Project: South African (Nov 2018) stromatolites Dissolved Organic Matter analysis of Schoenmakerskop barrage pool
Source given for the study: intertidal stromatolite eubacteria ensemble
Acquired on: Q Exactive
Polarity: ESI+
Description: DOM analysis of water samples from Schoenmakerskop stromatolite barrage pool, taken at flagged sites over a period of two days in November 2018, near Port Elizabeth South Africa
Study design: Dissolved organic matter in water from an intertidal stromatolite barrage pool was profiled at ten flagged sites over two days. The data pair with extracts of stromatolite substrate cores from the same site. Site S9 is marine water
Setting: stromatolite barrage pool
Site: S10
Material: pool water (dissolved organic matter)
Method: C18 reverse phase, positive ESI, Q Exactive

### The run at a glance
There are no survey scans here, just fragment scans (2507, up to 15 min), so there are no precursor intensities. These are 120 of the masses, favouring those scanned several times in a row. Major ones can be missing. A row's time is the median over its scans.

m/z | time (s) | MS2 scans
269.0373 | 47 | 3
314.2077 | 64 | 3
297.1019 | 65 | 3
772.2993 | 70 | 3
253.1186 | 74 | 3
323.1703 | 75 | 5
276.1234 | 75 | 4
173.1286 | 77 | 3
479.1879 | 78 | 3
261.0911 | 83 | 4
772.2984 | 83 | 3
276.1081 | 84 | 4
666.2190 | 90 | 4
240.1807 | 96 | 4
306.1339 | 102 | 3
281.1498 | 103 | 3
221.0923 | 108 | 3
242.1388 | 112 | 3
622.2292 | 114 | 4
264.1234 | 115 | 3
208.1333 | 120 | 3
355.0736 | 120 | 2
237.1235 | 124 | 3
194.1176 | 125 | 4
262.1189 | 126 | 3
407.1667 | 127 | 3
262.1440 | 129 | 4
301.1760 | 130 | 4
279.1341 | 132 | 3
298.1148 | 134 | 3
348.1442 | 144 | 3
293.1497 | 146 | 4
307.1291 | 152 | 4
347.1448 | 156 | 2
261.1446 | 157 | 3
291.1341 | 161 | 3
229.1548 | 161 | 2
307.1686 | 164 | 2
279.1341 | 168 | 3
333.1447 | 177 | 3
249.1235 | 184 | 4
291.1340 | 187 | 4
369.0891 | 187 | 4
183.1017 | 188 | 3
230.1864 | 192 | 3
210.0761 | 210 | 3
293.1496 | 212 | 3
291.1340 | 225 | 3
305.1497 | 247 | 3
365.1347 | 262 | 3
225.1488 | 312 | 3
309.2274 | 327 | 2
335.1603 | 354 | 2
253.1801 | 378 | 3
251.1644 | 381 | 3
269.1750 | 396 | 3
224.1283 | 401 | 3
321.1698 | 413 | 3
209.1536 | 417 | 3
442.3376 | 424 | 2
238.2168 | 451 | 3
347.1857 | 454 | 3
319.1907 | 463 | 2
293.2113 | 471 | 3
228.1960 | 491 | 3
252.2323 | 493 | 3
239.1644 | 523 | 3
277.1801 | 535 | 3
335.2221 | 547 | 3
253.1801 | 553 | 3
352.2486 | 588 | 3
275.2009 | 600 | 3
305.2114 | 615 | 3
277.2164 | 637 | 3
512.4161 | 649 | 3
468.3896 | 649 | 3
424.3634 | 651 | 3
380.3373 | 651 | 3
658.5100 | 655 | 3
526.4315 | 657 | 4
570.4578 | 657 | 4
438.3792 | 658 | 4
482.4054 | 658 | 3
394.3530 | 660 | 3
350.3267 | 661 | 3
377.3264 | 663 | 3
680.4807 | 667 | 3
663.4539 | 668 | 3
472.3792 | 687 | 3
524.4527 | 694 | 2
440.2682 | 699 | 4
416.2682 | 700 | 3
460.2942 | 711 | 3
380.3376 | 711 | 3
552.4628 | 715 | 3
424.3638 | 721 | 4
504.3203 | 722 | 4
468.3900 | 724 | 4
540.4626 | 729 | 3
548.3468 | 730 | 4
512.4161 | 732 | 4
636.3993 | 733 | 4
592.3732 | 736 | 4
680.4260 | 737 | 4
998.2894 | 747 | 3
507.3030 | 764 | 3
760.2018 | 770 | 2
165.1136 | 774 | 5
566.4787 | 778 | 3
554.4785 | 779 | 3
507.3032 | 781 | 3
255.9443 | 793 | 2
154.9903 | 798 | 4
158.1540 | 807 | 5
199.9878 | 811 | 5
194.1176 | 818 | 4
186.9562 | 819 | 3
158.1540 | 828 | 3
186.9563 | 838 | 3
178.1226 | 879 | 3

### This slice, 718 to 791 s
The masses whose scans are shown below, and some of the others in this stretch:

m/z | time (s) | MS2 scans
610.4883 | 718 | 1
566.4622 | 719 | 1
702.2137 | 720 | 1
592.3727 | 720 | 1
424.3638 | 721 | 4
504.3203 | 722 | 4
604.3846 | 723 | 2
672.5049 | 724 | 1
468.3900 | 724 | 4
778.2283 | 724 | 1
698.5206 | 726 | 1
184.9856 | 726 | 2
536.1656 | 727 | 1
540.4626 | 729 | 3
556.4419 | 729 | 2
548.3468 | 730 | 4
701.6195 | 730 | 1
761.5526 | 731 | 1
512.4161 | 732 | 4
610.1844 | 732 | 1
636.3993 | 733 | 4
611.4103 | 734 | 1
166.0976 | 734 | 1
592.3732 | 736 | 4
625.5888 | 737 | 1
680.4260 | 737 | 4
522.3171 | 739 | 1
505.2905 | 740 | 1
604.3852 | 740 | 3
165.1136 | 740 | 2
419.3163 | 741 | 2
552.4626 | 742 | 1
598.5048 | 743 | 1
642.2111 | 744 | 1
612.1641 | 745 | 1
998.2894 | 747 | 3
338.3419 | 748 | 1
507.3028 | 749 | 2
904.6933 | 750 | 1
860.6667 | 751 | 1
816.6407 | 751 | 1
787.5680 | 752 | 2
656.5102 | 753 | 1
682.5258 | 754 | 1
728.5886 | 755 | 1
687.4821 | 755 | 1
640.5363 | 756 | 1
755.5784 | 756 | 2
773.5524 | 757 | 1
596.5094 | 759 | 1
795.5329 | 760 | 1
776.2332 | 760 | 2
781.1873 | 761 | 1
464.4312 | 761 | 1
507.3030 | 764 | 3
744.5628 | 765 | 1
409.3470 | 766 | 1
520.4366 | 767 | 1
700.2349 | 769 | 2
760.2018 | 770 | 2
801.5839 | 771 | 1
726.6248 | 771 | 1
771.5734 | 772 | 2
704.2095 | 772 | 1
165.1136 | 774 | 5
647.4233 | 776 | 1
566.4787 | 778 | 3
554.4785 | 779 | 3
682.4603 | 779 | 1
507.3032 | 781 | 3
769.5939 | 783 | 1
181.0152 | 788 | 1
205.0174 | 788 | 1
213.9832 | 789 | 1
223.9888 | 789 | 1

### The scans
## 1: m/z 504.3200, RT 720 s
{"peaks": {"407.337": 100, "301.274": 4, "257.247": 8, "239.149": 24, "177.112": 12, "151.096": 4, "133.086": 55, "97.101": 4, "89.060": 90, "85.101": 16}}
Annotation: [M+NH4]+ of C22H46O9S; probably C12-alkyl-5-ethoxy-sulfate, CCCCCCCCCCCCOCCOCCOCCOCCOCCOS(=O)(=O)O or a near isomer. Confidence 0.74. Likely class: Organic sulfuric acids and derivatives.

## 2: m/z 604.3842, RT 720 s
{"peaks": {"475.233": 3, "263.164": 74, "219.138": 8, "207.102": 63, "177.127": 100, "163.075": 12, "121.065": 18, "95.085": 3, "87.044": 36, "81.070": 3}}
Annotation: Likely Cc1cc(CCC(=O)OCCOCCOCCOC(=O)CCc2cc(C)c(O)c(C(C)(C)C)c2)cc(C(C)(C)C)c1O (C34H50O8, [M+NH4]+). Confidence 0.84. Likely class: Benzene and substituted derivatives.
Chance of each structure for C34H50O8 [M+NH4]+:
Cc1cc(CCC(=O)OCCOCCOCCOC(=O)CCc2cc(C)c(O)c(C(C)(C)C)c2)cc(C(C)(C)C)c1O 84%
not listed 16%

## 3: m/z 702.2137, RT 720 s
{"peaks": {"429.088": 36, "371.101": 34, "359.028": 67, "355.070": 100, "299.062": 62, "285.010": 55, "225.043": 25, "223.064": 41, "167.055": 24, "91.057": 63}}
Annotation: Likely siloxane background ion. Confidence 0.95.

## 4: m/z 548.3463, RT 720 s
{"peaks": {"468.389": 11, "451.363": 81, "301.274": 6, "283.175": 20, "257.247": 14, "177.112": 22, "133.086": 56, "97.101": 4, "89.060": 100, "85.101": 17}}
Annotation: Tentatively CCCCCCCCCCCCOCCOCCOCCOCCOCCOCCOS(=O)(=O)O or a related isomer (C24H50O10S, [M+NH4]+). Confidence 0.70. Likely class: Organic sulfuric acids and derivatives.

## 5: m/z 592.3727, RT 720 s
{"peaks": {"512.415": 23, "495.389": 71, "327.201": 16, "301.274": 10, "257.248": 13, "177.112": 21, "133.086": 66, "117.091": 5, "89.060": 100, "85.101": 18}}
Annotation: Tentatively CCCCCCCCCCCCOCCOCCOCCOCCOCCOCCOCCOS(=O)(=O)O or a related isomer (C26H54O11S, [M+NH4]+). Confidence 0.57. Likely class: Organic sulfuric acids and derivatives.

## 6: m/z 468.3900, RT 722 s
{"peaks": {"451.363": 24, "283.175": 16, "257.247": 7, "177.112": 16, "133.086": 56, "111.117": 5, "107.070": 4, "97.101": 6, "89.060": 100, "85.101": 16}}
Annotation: C24H54NO7+; most likely C24H50O7 as [M+NH4]+. No structure assigned. Confidence 0.81. Likely class: Organooxygen compounds.
Chance of each structure for C24H50O7 [M+NH4]+:
Hexaethylene glycol monododecyl ether, CCCCCCCCCCCCOCCOCCOCCOCCOCCOCCO 20%
CCCCCCCCCCC(C)OCCOCCOCCOCCOCCOCCO (in silico) 5%
not listed 75%

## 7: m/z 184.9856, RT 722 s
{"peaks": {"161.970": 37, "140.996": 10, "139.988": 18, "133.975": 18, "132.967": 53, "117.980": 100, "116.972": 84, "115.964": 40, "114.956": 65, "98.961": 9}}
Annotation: Likely inorganic or metal-containing ion. Confidence 0.80.

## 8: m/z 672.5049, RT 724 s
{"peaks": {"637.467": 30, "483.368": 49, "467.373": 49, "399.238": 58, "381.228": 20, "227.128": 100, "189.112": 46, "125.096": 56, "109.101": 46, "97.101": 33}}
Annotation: Best ion formula, uncertain: C37H70NO9+.

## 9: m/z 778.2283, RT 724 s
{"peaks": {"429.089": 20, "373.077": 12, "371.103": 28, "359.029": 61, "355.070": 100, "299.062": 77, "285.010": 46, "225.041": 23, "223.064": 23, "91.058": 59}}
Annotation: Likely siloxane background ion. Confidence 0.95.

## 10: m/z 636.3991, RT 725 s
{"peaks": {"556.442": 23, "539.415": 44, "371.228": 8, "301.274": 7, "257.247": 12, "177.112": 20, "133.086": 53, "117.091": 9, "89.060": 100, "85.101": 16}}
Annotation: [M+NH4]+ of C28H58O12S; probably CCCCCCCCCCCCOCCOCCOCCOCCOCCOCCOCCOCCOS(=O)(=O)O or a near isomer. Confidence 0.71.

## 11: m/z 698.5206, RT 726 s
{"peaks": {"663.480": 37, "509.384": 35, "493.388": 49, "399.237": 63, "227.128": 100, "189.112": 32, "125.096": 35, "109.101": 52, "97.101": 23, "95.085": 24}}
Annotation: Best ion formula, uncertain: C39H72NO9+.

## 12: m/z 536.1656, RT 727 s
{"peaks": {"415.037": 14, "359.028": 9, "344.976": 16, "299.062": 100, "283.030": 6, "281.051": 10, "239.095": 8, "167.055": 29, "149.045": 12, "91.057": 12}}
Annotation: Likely siloxane background ion. Confidence 0.95.

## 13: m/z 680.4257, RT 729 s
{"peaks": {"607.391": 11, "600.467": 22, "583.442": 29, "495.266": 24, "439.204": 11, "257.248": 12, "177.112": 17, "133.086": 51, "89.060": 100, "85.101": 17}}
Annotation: Tentatively CCCCCCCCCCCCOCCOCCOCCOCCOCCOCCOCCOCCOCCOS(=O)(=O)O or a related isomer (C30H62O13S, [M+NH4]+). Confidence 0.57. Likely class: Organic sulfuric acids and derivatives.

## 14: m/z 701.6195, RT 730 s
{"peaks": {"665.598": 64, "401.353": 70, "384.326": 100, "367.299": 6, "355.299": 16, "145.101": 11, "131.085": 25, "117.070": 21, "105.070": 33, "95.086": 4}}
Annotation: Tentatively CCCCCCC(O)CCCCCCCCCCC(=O)NCc1cccc(CNC(=O)CCCCCCCCCCC(O)CCCCCC)c1 or a related isomer (C44H80N2O4, [M+H]+). Confidence 0.53. Likely class: Fatty Acyls.

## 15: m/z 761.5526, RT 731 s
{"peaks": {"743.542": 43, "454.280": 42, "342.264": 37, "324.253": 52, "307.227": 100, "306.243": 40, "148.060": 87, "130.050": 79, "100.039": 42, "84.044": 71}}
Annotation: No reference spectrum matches. No formula scored well. Neutral losses: H2O to 743.542. Small ions: 148.060 C5H10NO4+, 130.050 C5H8NO3+, 100.039 C4H6NO2+, 84.044 C4H6NO+. Possible markers: 84.044 (glutamate or glutamine fragment).

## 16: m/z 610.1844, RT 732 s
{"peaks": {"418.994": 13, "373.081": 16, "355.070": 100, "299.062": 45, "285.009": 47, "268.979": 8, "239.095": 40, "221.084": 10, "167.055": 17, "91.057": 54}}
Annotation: Likely siloxane background ion. Confidence 0.95.

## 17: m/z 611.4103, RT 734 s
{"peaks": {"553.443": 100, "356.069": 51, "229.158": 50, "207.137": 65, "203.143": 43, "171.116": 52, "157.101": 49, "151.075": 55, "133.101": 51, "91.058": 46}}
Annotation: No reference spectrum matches. No formula scored well. Small ions: 157.101 C12H13+, 133.101 C10H13+.

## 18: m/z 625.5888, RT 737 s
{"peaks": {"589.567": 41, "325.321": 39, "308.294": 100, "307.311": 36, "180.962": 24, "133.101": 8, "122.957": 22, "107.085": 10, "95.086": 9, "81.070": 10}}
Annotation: Tentatively CCCCCCC(O)CCCCCCCCCCC(=O)NCCNC(=O)CCCCCCCCCCC(O)CCCCCC or a related isomer (C38H76N2O4, [M+H]+). Confidence 0.50. Likely class: Fatty Acyls.

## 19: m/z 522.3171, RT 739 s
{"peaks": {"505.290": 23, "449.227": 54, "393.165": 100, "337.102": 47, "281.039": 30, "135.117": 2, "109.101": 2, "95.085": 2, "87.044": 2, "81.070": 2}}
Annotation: Best ion formula, uncertain: C29H49NO3PS+. This ion alone may not settle the call. Confidence 0.67.

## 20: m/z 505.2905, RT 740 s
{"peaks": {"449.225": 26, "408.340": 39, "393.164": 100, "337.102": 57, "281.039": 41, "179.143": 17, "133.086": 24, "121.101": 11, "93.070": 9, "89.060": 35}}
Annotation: Best ion formula, uncertain: C29H46O3PS+. This scan alone may not settle the call. Confidence 0.72.
Chance of each structure for C29H45O3PS [M+H]+:
CSP(=O)(Oc1ccc(C(C)(C)C)cc1C(C)(C)C)Oc1ccc(C(C)(C)C)cc1C(C)(C)C (in silico) 10%
not listed 90%

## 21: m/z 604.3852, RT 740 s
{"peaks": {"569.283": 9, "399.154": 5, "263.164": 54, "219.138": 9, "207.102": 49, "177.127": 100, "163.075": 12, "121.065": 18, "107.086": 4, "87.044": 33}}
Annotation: [M+NH4]+ of C34H50O8; probably Cc1cc(CCC(=O)OCCOCCOCCOC(=O)CCc2cc(C)c(O)c(C(C)(C)C)c2)cc(C(C)(C)C)c1O or a near isomer. Confidence 0.89. Likely class: Benzene and substituted derivatives.
Chance of each structure for C34H50O8 [M+NH4]+:
Cc1cc(CCC(=O)OCCOCCOCCOC(=O)CCc2cc(C)c(O)c(C(C)(C)C)c2)cc(C(C)(C)C)c1O 48%
CCCCc1cc(CCC(=O)OCCOCCOCCOC(=O)CCc2cc(C)c(O)c(CCCC)c2)cc(C)c1O 5%
not listed 47%

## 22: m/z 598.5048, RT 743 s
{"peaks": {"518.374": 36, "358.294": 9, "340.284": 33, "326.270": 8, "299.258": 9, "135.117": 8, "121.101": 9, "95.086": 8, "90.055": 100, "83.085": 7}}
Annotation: C35H68NO6+; most likely C35H67NO6 as [M+H]+. No structure assigned. Confidence 0.80. Likely class: Carboxylic acids and derivatives.

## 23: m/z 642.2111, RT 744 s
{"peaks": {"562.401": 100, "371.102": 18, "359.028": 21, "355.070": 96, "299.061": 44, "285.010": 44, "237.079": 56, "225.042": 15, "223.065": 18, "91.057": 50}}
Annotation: Likely siloxane background ion. This scan alone may not settle the call. Confidence 0.93.

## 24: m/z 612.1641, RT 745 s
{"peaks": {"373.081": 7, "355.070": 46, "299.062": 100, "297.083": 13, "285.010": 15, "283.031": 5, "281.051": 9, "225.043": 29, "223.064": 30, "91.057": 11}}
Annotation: Likely siloxane background ion. Confidence 0.95.

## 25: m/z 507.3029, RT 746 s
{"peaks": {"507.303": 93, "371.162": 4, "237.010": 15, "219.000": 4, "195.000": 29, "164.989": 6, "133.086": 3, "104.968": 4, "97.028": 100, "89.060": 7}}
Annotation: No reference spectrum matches. Formula candidates: C22H43N4O9+ 0.30. Small ions: 97.028 C5H5O2+, 89.060 C4H9O2+.

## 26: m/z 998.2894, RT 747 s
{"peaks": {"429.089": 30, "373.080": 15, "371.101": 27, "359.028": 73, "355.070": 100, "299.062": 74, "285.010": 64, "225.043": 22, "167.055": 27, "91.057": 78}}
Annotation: Likely siloxane background ion. Confidence 0.95.

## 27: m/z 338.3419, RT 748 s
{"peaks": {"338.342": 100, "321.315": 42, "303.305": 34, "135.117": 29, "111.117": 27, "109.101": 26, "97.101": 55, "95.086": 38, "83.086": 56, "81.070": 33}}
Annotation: C22H44NO+; most likely C22H43NO as [M+H]+. No structure assigned. Confidence 0.98. Likely class: Fatty Acyls.

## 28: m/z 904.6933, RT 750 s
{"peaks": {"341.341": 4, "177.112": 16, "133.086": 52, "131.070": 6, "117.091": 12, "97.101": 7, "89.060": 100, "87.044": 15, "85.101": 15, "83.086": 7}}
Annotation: C46H98NO15+; most likely C46H94O15 as [M+NH4]+. No structure assigned. Confidence 0.87. Likely class: Organooxygen compounds.
Chance of each structure for C46H94O15 [M+NH4]+:
CCCCCCCCCCCCCCCCCCOCCOCCOCCOCCOCCOCCOCCOCCOCCOCCOCCOCCOCCOCCO 48%
not listed 52%

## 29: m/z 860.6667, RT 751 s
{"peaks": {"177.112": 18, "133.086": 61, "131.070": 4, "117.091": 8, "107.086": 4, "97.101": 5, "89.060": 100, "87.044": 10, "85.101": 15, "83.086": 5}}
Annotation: Tentatively CCCCCCCCCCCCCCCCCCOCCOCCOCCOCCOCCOCCOCCOCCOCCOCCOCCOCCOCCO or a related isomer (C44H90O14, [M+NH4]+). Confidence 0.60. Likely class: Organooxygen compounds.

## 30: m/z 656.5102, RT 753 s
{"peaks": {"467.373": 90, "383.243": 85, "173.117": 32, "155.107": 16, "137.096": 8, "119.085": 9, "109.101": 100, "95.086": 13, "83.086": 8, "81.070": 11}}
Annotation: Best ion formula, uncertain: C37H70NO8+.

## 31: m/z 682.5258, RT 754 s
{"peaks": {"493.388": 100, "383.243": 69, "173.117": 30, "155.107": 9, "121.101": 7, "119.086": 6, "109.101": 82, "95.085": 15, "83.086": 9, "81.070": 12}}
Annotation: Best ion formula, uncertain: C39H72NO8+.

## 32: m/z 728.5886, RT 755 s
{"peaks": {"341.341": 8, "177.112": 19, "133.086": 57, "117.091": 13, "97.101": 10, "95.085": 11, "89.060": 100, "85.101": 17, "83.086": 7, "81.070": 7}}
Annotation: Tentatively CCCCCCCCCCCCCCCCCCOCCOCCOCCOCCOCCOCCOCCOCCOCCOCCO or a related isomer (C38H78O11, [M+NH4]+). Confidence 0.51. Likely class: Organooxygen compounds.

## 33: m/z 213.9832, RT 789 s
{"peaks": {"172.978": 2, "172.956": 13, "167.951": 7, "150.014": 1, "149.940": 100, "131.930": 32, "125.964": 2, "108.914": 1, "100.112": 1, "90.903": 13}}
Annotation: Likely inorganic or metal-containing ion. Confidence 0.80.

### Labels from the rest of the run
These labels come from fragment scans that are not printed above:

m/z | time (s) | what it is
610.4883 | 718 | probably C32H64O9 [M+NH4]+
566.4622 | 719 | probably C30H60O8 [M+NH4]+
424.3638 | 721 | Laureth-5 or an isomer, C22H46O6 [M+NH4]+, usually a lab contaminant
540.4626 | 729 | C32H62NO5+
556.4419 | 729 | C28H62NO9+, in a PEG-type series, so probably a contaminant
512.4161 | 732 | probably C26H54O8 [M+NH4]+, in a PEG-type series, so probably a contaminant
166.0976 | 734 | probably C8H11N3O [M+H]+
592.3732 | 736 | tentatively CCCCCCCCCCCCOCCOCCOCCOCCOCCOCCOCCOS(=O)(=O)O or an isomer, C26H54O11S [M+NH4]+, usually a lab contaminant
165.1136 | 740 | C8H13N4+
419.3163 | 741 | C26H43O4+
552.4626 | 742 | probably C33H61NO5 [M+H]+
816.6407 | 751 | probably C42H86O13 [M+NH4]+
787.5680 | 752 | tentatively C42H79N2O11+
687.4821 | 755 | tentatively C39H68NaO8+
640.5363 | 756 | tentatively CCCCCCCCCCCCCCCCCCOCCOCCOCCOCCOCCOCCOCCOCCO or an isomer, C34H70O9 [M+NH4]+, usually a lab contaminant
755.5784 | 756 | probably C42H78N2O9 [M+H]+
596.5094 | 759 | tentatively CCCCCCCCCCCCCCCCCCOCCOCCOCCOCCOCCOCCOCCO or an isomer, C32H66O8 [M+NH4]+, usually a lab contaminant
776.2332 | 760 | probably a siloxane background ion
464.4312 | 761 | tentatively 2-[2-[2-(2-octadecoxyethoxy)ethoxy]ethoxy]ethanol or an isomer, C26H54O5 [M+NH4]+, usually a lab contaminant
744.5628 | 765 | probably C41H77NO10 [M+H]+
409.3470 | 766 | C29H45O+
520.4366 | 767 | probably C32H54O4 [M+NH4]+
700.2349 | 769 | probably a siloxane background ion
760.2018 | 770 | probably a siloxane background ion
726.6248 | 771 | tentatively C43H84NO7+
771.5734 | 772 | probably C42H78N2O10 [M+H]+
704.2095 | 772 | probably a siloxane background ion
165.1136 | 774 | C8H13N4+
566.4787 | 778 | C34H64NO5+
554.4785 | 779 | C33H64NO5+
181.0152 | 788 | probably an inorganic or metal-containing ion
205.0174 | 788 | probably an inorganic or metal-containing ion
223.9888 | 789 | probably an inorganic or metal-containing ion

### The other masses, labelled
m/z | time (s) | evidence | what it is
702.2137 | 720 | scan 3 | probably a siloxane background ion
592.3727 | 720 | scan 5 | tentatively CCCCCCCCCCCCOCCOCCOCCOCCOCCOCCOCCOS(=O)(=O)O or an isomer, C26H54O11S [M+NH4]+, usually a lab contaminant
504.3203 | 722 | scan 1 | likely C12-alkyl-5-ethoxy-sulfate or an isomer, C22H46O9S [M+NH4]+, usually a lab contaminant
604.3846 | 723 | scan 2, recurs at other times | likely Cc1cc(CCC(=O)OCCOCCOCCOC(=O)CCc2cc(C)c(O)c(C(C)(C)C)c2)cc(C(C)(C)C)c1O, C34H50O8 [M+NH4]+, usually a lab contaminant (perhaps background, or a peak's tail)
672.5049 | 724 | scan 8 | tentatively C37H70NO9+
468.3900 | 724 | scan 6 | probably C24H50O7 [M+NH4]+, in a PEG-type series, so probably a contaminant
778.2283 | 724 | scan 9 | probably a siloxane background ion
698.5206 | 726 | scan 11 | tentatively C39H72NO9+
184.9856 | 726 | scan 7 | probably an inorganic or metal-containing ion
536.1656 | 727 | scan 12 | probably a siloxane background ion
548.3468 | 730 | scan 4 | tentatively CCCCCCCCCCCCOCCOCCOCCOCCOCCOCCOS(=O)(=O)O or an isomer, C24H50O10S [M+NH4]+, usually a lab contaminant
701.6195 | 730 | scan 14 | tentatively CCCCCCC(O)CCCCCCCCCCC(=O)NCc1cccc(CNC(=O)CCCCCCCCCCC(O)CCCCCC)c1 or an isomer, C44H80N2O4 [M+H]+, usually a lab contaminant
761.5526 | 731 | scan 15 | unlabelled
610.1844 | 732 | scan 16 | probably a siloxane background ion
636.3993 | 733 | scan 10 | likely CCCCCCCCCCCCOCCOCCOCCOCCOCCOCCOCCOCCOS(=O)(=O)O or an isomer, C28H58O12S [M+NH4]+, usually a lab contaminant
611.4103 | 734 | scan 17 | unlabelled
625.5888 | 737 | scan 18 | tentatively CCCCCCC(O)CCCCCCCCCCC(=O)NCCNC(=O)CCCCCCCCCCC(O)CCCCCC or an isomer, C38H76N2O4 [M+H]+, usually a lab contaminant
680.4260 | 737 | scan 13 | tentatively CCCCCCCCCCCCOCCOCCOCCOCCOCCOCCOCCOCCOCCOS(=O)(=O)O or an isomer, C30H62O13S [M+NH4]+, usually a lab contaminant
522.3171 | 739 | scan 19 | tentatively C29H49NO3PS+
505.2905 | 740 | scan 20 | tentatively C29H46O3PS+
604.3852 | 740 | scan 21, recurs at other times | likely Cc1cc(CCC(=O)OCCOCCOCCOC(=O)CCc2cc(C)c(O)c(C(C)(C)C)c2)cc(C(C)(C)C)c1O or an isomer, C34H50O8 [M+NH4]+, usually a lab contaminant (perhaps background, or a peak's tail)
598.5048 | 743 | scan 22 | probably C35H67NO6 [M+H]+
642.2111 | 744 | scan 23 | probably a siloxane background ion
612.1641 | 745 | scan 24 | probably a siloxane background ion
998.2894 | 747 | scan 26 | probably a siloxane background ion
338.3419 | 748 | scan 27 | probably C22H43NO [M+H]+
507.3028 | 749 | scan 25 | unlabelled
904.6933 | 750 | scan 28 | probably C46H94O15 [M+NH4]+
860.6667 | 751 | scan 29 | tentatively CCCCCCCCCCCCCCCCCCOCCOCCOCCOCCOCCOCCOCCOCCOCCOCCOCCOCCOCCO or an isomer, C44H90O14 [M+NH4]+, usually a lab contaminant
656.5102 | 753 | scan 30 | tentatively C37H70NO8+
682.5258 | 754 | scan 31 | tentatively C39H72NO8+
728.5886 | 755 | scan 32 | tentatively CCCCCCCCCCCCCCCCCCOCCOCCOCCOCCOCCOCCOCCOCCOCCOCCO or an isomer, C38H78O11 [M+NH4]+, usually a lab contaminant
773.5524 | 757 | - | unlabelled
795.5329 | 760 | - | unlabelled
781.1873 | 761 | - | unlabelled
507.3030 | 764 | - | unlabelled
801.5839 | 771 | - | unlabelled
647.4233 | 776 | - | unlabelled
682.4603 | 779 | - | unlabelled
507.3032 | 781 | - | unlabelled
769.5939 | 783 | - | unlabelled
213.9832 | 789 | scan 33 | probably an inorganic or metal-containing ion